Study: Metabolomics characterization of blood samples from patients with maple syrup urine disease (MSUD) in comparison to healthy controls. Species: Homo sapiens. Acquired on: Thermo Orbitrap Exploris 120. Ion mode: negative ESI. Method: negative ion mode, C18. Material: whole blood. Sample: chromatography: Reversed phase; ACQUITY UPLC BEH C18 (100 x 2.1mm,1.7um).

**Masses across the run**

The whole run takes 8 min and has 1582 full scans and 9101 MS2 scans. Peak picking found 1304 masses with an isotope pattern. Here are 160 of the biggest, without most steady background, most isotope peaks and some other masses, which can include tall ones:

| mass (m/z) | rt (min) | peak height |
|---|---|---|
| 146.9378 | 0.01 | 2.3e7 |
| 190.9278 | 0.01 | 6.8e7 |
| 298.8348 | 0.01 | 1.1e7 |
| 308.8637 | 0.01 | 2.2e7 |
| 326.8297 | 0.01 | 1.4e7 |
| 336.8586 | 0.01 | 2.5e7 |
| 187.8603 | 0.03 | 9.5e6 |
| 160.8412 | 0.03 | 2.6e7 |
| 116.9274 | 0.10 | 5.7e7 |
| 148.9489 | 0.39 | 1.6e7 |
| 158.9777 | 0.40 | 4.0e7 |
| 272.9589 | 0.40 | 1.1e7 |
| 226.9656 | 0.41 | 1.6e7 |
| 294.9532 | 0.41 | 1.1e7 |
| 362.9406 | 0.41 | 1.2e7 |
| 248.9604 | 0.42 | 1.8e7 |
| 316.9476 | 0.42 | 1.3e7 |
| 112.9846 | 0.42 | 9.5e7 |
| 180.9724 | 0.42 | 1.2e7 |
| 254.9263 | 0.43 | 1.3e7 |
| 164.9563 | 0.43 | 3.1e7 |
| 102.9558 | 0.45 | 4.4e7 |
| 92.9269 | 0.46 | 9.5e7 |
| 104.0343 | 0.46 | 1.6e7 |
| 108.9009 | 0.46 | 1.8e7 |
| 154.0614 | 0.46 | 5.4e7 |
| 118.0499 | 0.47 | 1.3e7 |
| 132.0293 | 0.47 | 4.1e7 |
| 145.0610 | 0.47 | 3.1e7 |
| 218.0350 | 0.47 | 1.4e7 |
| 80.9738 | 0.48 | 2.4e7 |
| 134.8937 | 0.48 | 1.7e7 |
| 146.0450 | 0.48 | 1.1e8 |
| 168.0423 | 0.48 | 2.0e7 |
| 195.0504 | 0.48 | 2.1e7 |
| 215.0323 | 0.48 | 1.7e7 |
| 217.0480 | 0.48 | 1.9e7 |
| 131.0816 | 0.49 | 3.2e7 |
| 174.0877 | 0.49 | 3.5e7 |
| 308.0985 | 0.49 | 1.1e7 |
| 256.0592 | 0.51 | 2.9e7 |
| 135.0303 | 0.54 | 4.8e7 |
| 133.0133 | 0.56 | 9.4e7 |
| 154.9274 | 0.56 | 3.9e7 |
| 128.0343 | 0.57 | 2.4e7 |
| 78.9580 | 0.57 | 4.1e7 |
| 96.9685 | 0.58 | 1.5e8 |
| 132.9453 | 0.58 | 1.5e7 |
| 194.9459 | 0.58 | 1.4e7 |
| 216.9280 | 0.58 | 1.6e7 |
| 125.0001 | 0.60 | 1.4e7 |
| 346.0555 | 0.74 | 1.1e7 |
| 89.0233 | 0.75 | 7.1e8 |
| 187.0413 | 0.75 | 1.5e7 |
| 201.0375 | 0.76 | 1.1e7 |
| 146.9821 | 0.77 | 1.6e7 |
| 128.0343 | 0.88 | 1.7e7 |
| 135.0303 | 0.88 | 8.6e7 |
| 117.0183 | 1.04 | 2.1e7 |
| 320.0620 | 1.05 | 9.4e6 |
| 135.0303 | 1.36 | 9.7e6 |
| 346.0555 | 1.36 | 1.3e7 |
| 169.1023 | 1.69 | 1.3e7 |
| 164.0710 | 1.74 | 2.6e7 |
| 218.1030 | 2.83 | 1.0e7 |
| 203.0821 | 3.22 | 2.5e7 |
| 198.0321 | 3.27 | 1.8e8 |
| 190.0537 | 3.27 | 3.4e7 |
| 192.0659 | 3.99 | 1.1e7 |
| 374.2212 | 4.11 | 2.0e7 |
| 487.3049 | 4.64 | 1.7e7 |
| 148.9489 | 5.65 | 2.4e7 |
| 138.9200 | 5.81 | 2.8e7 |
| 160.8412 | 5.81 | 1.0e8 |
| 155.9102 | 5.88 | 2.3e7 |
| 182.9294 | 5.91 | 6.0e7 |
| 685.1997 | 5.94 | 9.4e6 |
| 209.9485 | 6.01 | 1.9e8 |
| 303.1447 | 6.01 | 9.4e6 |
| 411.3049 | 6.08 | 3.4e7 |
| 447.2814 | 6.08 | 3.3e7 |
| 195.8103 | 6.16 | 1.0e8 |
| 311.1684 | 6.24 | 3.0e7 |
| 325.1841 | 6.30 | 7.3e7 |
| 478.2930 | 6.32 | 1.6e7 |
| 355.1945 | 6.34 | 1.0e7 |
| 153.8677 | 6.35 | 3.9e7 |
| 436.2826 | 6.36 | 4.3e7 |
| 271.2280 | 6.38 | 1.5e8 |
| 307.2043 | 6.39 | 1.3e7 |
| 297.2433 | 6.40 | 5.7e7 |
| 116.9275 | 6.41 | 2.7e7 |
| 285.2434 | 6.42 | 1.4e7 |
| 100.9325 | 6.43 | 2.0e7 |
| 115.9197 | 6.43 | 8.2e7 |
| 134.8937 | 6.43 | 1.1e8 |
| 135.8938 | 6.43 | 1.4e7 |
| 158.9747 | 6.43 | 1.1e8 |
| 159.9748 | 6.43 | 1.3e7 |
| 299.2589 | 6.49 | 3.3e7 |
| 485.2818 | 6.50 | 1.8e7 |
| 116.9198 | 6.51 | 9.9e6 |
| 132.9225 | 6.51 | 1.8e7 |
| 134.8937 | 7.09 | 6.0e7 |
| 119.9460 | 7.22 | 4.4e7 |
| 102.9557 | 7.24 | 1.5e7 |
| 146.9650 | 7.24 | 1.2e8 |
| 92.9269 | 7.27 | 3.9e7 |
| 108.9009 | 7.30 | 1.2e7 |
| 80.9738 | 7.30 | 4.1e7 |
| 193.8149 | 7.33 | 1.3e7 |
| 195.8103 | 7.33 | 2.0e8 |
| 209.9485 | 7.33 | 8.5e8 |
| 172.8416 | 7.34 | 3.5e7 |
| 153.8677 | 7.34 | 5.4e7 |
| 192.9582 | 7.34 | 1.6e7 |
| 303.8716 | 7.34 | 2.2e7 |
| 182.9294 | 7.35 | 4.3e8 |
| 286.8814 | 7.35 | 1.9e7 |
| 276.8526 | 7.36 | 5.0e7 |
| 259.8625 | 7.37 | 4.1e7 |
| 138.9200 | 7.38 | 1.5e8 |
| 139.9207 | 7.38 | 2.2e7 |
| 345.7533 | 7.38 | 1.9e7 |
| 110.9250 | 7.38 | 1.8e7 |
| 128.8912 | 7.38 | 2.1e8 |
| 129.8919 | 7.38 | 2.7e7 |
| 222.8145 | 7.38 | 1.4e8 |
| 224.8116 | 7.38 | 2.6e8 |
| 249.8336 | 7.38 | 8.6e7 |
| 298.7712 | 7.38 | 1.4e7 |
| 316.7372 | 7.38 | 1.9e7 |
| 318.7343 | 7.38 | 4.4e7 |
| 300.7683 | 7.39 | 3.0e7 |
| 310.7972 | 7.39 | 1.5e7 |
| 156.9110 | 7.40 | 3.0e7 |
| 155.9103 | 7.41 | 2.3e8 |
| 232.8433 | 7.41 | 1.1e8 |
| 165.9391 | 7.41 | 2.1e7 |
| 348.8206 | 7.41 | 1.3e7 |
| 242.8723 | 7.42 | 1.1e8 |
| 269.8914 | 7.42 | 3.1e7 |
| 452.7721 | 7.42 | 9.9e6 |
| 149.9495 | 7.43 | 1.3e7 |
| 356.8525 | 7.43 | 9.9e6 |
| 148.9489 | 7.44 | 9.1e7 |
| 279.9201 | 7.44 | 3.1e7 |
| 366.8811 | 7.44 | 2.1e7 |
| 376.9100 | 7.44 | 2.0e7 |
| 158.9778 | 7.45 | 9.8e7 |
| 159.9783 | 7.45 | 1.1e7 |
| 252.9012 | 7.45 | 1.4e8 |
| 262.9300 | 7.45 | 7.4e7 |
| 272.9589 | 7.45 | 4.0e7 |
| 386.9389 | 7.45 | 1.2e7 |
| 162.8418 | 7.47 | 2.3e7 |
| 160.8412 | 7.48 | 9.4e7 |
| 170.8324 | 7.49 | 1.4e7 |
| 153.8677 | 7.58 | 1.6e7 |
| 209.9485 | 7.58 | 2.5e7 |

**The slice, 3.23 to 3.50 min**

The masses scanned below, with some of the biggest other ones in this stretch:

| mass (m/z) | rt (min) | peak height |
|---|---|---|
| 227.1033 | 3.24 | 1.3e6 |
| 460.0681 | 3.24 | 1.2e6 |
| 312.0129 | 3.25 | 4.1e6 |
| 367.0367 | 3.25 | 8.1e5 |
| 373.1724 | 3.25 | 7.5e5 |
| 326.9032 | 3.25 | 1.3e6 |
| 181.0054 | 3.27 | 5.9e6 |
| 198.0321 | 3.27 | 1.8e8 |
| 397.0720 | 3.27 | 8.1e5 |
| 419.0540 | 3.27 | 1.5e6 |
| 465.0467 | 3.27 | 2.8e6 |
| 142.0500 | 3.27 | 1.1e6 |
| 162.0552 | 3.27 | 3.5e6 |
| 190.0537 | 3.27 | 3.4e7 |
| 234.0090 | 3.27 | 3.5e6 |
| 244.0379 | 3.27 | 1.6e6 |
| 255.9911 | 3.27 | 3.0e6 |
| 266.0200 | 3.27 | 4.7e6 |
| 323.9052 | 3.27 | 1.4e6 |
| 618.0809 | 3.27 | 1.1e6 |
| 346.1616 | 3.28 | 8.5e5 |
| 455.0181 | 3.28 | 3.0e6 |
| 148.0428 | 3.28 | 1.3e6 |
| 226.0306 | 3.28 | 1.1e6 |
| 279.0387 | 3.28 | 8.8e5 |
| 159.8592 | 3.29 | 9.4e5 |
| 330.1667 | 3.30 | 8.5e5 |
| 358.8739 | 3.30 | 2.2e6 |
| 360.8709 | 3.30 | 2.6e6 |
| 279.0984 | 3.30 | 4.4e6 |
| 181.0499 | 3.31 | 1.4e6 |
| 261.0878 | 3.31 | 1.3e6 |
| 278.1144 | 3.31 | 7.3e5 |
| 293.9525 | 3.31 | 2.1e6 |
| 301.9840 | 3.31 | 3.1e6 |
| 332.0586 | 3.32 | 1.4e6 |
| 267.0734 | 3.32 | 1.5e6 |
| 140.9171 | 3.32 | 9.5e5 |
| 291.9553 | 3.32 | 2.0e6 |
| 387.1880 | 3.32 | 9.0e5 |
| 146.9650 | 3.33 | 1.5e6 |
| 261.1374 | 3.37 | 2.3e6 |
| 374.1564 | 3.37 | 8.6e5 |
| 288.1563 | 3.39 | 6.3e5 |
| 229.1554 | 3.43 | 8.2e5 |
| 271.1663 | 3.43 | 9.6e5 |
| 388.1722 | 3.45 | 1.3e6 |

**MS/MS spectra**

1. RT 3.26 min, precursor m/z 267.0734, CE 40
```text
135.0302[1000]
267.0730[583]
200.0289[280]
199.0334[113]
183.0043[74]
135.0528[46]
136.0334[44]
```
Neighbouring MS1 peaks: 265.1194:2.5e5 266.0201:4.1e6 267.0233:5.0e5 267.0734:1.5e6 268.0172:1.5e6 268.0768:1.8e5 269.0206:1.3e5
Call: [M-H]- of C10H12N4O5, probably Inosine, O=c1nc[nH]c2c1ncn2C1OC(CO)C(O)C1O. (p = 0.74). Class: Purine nucleosides.
Annotated peaks:
- 135.0302 C5H3N4O- (C5H8O4 lost)
- 200.0289 C6H6N3O5- (C4H5N lost)
- 267.0730 C10H11N4O5- precursor
Ranked candidates for C10H12N4O5 [M-H]-:
- Inosine, O=c1nc[nH]c2c1ncn2C1OC(CO)C(O)C1O 74%
- Allopurinol riboside, OCC1OC(n2ncc3c(O)ncnc32)C(O)C1O 6%
- 2-(hydroxymethyl)-5-(7H-purin-6-yloxy)oxolane-3,4-diol, OCC1OC(Oc2ncnc3nc[nH]c23)C(O)C1O 4%
- 2-(hydroxymethyl)-5-(2-hydroxypurin-9-yl)oxolane-3,4-diol, O=c1nc2c(c[nH]1)ncn2C1OC(CO)C(O)C1O 3%
- other 13%

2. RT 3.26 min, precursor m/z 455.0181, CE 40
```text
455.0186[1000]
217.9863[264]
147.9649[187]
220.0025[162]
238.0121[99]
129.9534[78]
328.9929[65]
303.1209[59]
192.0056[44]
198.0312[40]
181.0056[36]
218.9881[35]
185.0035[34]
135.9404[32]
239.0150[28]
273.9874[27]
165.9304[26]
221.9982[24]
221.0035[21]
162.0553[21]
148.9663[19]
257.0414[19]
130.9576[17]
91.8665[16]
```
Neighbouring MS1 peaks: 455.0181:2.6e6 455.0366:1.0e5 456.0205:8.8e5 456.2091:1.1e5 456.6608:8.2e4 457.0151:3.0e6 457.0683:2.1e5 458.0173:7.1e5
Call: Unknown.

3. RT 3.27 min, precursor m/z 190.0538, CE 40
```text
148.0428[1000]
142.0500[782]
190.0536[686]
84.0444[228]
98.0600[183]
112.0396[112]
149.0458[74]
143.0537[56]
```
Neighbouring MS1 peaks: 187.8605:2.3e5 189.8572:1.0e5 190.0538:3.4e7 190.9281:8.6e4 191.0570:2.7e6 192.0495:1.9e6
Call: Neutral formula C7H13NO3S ([M-H]-); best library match N-acetyl-dl-methionine, SMILES CSCCC(NC(C)=O)C(=O)O. A positional isomer or stereoisomer could give the same spectrum.
Annotated peaks:
- 84.0444 C4H6NO- (C3H6O2S lost)
- 98.0600 C5H8NO- (C2H4O2S lost)
- 112.0396 C5H6NO2- (C2H6OS lost)
- 142.0500 C6H8NO3- (CH4S lost)
- 148.0428 C5H10NO2S- (C2H2O lost)
- 190.0536 C7H12NO3S- precursor

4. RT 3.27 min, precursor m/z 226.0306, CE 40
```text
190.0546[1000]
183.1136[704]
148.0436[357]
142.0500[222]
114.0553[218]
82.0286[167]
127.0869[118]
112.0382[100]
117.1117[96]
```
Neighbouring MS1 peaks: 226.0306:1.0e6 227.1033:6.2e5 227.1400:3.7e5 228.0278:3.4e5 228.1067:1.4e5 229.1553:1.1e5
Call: Appears at about the same time as scan 3, and together they fit one molecule, C7H13NO3S, as [M-H]- there and [M+Cl]- here. The ion is then C7H13ClNO3S-.

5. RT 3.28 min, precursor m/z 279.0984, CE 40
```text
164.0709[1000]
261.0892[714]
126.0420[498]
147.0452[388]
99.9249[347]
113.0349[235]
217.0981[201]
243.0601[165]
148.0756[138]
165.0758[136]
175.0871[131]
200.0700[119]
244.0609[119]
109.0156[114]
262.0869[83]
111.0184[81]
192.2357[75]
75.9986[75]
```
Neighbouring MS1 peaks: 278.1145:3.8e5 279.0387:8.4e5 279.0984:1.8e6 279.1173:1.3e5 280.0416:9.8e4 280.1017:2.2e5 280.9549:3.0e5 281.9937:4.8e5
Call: [M-H]- of Asp-Phe (C13H16N2O5); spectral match. NC(CC(=O)O)C(=O)NC(Cc1ccccc1)C(=O)O Regioisomers cannot be ruled out by MS2.
Annotated peaks:
- 109.0156 C5H3NO2-•
- 113.0349 C4H5N2O2- (C9H10O3 lost)
- 126.0420 C5H6N2O2-•
- 148.0756 C9H10NO- (C4H5NO4 lost)
- 164.0709 C9H10NO2- (C4H5NO3 lost)
- 175.0871 C10H11N2O- (C3H4O4 lost)
- 200.0700 C12H10NO2- (CH5NO3 lost)

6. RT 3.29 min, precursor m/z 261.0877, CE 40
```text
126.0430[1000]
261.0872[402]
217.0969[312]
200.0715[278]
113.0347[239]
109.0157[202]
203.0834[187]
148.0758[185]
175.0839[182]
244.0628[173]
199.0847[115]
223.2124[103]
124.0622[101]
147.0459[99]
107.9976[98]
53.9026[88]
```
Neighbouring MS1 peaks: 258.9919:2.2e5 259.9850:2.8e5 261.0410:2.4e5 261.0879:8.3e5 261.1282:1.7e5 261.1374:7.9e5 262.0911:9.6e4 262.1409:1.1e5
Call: Appears at about the same time as scan 5, and the two masses fit one molecule, C13H16N2O5, as [M-H]- there and [M-H-H2O]- here. That would make the ion C13H13N2O4-.
Annotated peaks:
- 109.0157 C5H3NO2-•
- 113.0347 C4H5N2O2- (C9H8O2 lost)
- 126.0430 C5H6N2O2-•
- 148.0758 C9H10NO- (C4H3NO3 lost)
- 217.0969 C12H13N2O2- (CO2 lost)
- 261.0872 C13H13N2O4- precursor
Ranked candidates for C13H14N2O4 [M-H]-:
- O=C(O)CC1NC(=O)C(Cc2ccccc2)NC1=O 26%
- 2-(3-amino-2,5-dioxopyrrolidin-1-yl)-3-phenylpropanoic acid, NC1CC(=O)N(C(Cc2ccccc2)C(=O)O)C1=O 25%
- 2-(3-benzyl-2,5-dioxopiperazin-1-yl)acetic acid, O=C(O)CN1CC(=O)NC(Cc2ccccc2)C1=O 3%
- other 46%

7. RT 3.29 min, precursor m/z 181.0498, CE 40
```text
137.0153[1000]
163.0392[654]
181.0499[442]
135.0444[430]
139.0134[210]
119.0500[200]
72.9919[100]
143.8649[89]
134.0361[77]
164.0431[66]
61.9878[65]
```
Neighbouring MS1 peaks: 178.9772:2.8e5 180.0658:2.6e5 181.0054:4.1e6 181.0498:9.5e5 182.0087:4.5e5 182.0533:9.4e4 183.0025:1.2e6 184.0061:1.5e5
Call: Ion formula C9H9O4-; adduct and structure open. (p = 0.98) Class: Phenylpropanoic acids. The spectrum may be mixed.
Annotated peaks:
- 72.9919 C2HO3- (C7H8O lost)
- 119.0500 C8H7O- (CH2O3 lost)
- 135.0444 C8H7O2- (CH2O2 lost)
- 163.0392 C9H7O3- (H2O lost)
- 181.0499 C9H9O4- precursor

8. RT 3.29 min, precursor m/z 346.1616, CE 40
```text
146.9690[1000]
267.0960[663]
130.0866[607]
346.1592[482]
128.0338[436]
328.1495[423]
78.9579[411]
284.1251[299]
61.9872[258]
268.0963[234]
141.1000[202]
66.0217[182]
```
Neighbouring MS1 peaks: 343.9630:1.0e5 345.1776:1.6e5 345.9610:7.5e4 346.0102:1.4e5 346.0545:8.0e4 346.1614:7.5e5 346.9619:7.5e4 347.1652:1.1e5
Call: Precursor loses H2O to 328.1495.

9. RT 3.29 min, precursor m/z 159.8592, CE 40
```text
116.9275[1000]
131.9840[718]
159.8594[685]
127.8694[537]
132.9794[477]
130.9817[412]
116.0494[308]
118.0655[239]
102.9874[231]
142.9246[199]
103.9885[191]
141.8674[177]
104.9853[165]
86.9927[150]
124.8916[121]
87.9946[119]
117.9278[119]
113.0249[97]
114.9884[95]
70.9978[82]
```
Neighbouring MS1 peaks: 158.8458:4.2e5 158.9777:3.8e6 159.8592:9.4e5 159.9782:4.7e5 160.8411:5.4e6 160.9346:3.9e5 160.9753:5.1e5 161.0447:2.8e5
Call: Reads as inorganic or metal-containing ion. (p = 0.80)

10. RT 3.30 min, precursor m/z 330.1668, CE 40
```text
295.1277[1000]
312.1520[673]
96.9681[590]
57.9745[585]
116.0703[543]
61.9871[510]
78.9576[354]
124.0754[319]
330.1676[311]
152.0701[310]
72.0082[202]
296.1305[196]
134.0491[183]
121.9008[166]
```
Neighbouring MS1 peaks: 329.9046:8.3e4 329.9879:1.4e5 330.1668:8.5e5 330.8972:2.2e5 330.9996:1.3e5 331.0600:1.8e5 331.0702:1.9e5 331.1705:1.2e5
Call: Ion formula C14H24N3O6-; adduct and structure open. (p = 0.98).
Annotated peaks:
- 72.0082 C2H2NO2-
- 116.0703 C5H10NO2-
- 124.0754 C7H10NO-
- 152.0701 C8H10NO2- (C6H14N2O4 lost)
- 295.1277 C14H19N2O5- (H2O + NH3 lost)
- 330.1676 C14H24N3O6- precursor

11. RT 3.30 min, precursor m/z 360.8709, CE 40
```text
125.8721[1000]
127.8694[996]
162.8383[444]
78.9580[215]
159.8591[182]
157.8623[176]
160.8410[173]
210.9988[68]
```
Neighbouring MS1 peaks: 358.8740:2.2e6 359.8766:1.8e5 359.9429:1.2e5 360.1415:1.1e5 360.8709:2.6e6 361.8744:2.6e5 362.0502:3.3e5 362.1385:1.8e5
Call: Reads as inorganic or metal-containing ion. (p = 0.80)

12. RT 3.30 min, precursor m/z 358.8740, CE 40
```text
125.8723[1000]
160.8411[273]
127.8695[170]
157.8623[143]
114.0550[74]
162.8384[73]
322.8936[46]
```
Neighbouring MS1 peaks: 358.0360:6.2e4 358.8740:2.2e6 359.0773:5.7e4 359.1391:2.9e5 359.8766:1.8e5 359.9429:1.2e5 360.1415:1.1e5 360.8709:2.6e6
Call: Reads as inorganic or metal-containing ion. (p = 0.80)

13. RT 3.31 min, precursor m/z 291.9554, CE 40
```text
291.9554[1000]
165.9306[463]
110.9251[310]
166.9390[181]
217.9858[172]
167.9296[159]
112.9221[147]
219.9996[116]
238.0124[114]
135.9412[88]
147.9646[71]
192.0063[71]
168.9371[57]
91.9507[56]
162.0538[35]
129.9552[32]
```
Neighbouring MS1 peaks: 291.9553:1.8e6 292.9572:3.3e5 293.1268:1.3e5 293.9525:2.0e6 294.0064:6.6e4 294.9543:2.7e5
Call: Reads as inorganic or metal-containing ion. (p = 0.80)

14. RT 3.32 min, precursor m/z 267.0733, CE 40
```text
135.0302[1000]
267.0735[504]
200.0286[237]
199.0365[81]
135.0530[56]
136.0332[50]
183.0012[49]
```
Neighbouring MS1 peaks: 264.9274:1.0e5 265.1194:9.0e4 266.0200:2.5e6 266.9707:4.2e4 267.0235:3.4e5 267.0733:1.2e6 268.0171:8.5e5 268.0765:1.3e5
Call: Precursor loses C5H8O4 to 135.0302. Tentative formulas, best first: C10H11N4O5-, score 0.55. The first would be C10H12N4O5 as [M-H]-.

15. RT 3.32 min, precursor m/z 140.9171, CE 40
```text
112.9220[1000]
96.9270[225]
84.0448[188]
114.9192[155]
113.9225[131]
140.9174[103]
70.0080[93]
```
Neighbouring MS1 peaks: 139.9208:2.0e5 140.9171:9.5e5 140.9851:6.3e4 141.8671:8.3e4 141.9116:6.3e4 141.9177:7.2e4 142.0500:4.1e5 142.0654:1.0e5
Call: Reads as inorganic or metal-containing ion. (p = 0.80)

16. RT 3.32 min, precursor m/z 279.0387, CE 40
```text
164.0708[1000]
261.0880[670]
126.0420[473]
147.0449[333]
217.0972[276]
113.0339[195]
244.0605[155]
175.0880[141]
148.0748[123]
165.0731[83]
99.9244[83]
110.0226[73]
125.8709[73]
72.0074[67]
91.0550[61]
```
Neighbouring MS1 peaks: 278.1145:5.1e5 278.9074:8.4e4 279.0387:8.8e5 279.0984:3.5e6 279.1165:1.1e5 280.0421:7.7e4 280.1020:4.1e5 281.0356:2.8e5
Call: Reads as inorganic or metal-containing ion. A better scan would help confirm this. (p = 0.78) The spectrum may be mixed.

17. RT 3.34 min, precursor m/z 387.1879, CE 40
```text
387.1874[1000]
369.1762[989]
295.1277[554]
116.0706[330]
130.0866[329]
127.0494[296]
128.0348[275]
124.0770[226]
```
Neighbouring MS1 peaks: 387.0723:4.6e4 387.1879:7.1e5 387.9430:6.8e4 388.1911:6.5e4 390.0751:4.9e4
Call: Ion formula C16H27N4O7-; adduct and structure open. (p = 0.98).
Annotated peaks:
- 116.0706 C5H10NO2-
- 127.0494 C5H7N2O2-
- 128.0348 C5H6NO3-
- 130.0866 C6H12NO2-
- 295.1277 C14H19N2O5- (C2H8N2O2 lost)
- 369.1762 C16H25N4O6- (H2O lost)
- 387.1874 C16H27N4O7- precursor

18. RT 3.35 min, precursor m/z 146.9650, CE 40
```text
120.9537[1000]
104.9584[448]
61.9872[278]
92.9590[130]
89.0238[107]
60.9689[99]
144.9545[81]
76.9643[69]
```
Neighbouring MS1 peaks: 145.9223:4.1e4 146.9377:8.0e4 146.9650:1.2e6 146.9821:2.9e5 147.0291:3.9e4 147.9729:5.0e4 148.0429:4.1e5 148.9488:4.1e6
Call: Reads as inorganic or metal-containing ion. (p = 0.80)

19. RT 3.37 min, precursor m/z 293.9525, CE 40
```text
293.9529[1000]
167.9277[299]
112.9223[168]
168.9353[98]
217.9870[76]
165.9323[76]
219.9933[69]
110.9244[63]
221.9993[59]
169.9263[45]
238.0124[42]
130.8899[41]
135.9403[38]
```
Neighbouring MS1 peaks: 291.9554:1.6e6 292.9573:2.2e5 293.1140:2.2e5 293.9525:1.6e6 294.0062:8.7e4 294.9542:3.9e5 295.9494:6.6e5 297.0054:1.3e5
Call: Reads as inorganic or metal-containing ion. (p = 0.80)

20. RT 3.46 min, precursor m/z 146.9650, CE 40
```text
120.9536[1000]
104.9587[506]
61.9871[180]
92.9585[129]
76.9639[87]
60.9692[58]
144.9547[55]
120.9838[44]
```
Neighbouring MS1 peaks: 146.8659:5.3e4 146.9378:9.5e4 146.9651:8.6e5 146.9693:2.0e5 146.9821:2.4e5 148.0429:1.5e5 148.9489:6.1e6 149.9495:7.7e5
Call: Reads as inorganic or metal-containing ion. (p = 0.80)

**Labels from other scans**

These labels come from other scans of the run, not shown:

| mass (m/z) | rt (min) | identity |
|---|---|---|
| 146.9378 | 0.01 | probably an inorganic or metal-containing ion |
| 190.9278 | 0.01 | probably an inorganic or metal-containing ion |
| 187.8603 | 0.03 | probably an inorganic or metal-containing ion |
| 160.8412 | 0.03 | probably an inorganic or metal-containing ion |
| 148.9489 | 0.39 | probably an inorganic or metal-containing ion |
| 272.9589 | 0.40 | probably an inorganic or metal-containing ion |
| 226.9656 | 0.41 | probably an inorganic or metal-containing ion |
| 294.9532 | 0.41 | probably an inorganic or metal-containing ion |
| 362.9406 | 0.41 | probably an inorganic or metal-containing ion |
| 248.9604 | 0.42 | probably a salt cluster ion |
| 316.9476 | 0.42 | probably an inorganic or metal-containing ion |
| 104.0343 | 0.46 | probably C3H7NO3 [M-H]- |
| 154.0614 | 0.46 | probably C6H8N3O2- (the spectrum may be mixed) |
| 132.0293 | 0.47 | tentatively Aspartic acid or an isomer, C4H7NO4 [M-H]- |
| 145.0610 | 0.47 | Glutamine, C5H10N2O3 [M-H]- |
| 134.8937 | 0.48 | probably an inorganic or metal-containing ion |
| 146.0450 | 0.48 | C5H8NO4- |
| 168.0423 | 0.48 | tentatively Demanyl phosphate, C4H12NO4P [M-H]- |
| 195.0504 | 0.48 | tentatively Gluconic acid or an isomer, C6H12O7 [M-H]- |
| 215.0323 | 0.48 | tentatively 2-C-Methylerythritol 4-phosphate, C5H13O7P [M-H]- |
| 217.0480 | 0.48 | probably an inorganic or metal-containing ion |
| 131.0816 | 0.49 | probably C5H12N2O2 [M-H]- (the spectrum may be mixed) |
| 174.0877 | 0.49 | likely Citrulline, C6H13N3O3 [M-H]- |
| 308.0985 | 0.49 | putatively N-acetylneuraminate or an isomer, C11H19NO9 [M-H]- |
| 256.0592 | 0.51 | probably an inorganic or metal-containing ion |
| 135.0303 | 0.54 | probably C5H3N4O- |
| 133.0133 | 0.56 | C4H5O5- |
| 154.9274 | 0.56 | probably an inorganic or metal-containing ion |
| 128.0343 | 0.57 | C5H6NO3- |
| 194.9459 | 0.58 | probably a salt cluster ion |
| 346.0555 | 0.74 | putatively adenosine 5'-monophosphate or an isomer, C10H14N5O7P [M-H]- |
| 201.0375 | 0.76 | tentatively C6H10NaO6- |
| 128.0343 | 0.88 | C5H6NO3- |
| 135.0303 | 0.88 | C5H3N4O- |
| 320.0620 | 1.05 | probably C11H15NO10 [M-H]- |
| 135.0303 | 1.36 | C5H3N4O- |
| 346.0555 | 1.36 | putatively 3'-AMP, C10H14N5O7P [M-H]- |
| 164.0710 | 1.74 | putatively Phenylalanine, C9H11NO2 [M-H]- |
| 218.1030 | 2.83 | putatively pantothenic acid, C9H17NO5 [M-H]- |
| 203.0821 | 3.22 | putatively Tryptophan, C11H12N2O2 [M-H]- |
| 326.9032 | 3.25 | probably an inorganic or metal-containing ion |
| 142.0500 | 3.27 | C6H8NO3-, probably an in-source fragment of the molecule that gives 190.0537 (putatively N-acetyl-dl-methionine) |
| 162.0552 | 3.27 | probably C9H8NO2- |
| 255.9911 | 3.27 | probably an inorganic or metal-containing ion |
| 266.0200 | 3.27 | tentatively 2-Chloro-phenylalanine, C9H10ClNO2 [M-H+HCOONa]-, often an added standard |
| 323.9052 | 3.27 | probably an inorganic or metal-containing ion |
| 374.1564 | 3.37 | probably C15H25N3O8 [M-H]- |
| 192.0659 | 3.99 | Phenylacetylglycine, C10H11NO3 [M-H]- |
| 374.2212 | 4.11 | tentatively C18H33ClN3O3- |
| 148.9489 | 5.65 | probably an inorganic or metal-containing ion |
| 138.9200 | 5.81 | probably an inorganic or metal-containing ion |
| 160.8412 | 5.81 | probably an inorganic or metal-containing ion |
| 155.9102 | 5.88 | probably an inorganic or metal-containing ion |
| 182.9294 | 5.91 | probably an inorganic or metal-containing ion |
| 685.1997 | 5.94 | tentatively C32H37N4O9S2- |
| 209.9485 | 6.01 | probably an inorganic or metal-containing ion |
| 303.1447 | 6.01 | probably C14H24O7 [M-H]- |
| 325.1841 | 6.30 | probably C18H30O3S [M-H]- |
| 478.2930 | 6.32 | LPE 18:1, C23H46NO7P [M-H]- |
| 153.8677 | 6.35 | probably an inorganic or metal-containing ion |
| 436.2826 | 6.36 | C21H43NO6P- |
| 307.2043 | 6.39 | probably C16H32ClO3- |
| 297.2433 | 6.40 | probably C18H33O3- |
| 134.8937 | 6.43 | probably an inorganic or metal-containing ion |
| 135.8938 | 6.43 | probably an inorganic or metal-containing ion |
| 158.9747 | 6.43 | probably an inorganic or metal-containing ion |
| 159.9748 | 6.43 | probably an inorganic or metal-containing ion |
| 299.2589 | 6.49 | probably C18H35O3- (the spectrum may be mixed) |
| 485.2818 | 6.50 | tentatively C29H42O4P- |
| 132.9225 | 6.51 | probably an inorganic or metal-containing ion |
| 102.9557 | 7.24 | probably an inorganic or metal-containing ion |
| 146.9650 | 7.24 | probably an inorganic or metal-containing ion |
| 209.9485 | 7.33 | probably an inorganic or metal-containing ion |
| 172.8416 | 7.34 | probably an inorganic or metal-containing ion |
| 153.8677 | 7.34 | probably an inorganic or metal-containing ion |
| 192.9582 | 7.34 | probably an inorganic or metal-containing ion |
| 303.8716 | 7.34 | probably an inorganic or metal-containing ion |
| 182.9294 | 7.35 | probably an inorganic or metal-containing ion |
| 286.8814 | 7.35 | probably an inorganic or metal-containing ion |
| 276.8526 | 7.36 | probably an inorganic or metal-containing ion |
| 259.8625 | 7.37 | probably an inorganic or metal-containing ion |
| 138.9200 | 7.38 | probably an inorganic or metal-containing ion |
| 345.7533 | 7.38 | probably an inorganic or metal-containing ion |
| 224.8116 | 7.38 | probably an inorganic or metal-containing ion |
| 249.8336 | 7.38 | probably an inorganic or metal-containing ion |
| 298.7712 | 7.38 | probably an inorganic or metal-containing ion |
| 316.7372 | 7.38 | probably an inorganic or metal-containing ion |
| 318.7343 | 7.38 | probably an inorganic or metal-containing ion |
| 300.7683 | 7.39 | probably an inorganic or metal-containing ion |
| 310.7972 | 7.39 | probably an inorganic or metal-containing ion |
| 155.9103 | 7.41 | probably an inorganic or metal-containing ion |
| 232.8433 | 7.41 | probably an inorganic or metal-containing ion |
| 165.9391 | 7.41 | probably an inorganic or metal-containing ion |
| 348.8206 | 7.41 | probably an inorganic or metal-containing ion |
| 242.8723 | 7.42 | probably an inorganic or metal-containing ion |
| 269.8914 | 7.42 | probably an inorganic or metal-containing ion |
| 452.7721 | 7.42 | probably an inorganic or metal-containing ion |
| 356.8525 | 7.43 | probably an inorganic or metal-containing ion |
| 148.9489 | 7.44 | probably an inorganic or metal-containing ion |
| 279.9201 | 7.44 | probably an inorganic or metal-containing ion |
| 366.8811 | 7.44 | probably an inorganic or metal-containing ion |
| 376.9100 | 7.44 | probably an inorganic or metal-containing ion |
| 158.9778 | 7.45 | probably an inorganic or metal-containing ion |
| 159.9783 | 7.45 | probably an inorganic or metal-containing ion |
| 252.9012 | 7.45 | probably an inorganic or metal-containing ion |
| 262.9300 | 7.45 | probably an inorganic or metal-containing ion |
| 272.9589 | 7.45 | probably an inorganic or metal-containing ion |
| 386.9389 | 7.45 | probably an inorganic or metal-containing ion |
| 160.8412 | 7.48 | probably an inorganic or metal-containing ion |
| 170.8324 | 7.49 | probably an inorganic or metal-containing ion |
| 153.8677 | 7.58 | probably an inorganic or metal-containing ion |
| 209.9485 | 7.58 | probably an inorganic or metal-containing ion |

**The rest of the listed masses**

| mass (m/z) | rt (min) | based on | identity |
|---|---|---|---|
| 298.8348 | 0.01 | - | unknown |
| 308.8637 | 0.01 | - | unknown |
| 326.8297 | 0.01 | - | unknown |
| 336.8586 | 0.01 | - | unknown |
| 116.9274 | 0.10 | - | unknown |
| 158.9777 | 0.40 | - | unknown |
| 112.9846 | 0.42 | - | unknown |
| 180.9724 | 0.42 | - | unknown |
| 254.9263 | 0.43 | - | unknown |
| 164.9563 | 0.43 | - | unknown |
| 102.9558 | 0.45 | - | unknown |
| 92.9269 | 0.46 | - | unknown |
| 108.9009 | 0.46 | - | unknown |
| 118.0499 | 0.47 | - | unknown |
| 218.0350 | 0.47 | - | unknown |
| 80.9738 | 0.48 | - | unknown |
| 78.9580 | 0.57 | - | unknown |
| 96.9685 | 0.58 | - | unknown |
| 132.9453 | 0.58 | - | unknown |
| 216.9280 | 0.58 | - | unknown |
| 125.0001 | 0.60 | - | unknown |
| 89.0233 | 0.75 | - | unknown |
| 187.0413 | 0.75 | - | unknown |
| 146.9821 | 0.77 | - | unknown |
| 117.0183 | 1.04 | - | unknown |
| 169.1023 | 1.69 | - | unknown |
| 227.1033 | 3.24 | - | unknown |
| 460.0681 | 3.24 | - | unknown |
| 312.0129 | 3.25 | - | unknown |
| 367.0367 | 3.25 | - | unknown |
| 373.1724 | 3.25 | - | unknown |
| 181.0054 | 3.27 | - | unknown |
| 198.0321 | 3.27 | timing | probably [M-H]- of the molecule that gives 266.0200 (tentatively 2-Chloro-phenylalanine), often an added standard |
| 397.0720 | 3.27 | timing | probably [2M-H]- of the molecule that gives 266.0200 (tentatively 2-Chloro-phenylalanine), often an added standard |
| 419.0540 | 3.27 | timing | probably [2M+Na-2H]- of the molecule that gives 266.0200 (tentatively 2-Chloro-phenylalanine), often an added standard |
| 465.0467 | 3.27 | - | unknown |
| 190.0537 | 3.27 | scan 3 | putatively N-acetyl-dl-methionine, C7H13NO3S [M-H]- |
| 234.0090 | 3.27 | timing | probably [M+Cl]- of the molecule that gives 266.0200 (tentatively 2-Chloro-phenylalanine), often an added standard |
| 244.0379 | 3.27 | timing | probably [M+HCOO]- of the molecule that gives 266.0200 (tentatively 2-Chloro-phenylalanine), often an added standard |
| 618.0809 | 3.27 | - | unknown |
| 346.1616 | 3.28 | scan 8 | unknown |
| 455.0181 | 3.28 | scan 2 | unknown |
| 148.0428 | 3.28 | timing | probably an in-source fragment of the molecule that gives 190.0537 (putatively N-acetyl-dl-methionine) |
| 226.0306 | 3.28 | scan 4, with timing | probably [M+Cl]- of the molecule that gives 190.0537 (putatively N-acetyl-dl-methionine) |
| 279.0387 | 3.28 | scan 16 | probably an inorganic or metal-containing ion |
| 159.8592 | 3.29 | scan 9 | probably an inorganic or metal-containing ion |
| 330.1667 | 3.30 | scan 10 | C14H24N3O6- |
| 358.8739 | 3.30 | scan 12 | probably an inorganic or metal-containing ion |
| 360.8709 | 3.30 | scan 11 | probably an inorganic or metal-containing ion |
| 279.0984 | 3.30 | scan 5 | putatively Asp-Phe, C13H16N2O5 [M-H]- |
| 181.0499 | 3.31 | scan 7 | C9H9O4- (the spectrum may be mixed) |
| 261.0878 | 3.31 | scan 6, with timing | probably [M-H-H2O]- of the molecule that gives 279.0984 (putatively Asp-Phe) |
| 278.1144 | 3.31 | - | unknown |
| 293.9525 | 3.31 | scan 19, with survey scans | probably an isotope peak of 291.9553 |
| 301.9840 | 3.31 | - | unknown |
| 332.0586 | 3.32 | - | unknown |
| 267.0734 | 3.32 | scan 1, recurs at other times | likely Inosine, C10H12N4O5 [M-H]- (perhaps background, or a peak's tail) |
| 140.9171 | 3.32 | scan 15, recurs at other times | probably an inorganic or metal-containing ion (perhaps background, or a peak's tail) |
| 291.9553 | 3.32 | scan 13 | probably an inorganic or metal-containing ion |
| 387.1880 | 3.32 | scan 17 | C16H27N4O7- |
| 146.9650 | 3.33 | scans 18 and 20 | probably an inorganic or metal-containing ion |
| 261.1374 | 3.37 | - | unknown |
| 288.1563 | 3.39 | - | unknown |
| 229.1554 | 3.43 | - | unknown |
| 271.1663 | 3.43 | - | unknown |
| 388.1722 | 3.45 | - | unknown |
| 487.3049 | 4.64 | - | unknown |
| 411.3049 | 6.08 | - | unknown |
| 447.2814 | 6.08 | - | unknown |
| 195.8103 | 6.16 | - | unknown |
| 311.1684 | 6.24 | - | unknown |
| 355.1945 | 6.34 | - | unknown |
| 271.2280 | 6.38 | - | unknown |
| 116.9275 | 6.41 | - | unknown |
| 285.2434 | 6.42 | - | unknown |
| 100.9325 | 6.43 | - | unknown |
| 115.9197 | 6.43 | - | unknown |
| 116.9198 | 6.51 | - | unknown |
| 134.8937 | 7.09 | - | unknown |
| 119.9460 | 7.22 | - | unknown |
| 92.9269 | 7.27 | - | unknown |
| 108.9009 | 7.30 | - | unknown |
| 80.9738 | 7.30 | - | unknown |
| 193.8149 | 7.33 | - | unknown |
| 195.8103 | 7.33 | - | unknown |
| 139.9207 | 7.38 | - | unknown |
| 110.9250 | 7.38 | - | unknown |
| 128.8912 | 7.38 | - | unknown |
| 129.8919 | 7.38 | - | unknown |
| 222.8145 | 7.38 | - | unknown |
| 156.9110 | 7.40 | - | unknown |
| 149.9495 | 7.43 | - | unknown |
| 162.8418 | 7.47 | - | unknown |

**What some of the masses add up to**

- At 3.27 min, 4 masses probably come from one molecule, putatively N-acetyl-dl-methionine (C7H13NO3S): 190.0537 [M-H]-, 226.0306 [M+Cl]-, 142.0500 fragment and 148.0428 fragment.
- At 3.27 min, 6 masses probably come from one molecule, tentatively 2-Chloro-phenylalanine (C9H10ClNO2), often an added standard: 266.0200 [M-H+HCOONa]-, 198.0321 [M-H]-, 244.0379 [M+HCOO]-, 234.0090 [M+Cl]-, 397.0720 [2M-H]- and 419.0540 [2M+Na-2H]-.
- At 3.30 min, 2 masses probably come from one molecule, putatively Asp-Phe (C13H16N2O5): 279.0984 [M-H]- and 261.0878 [M-H-H2O]-.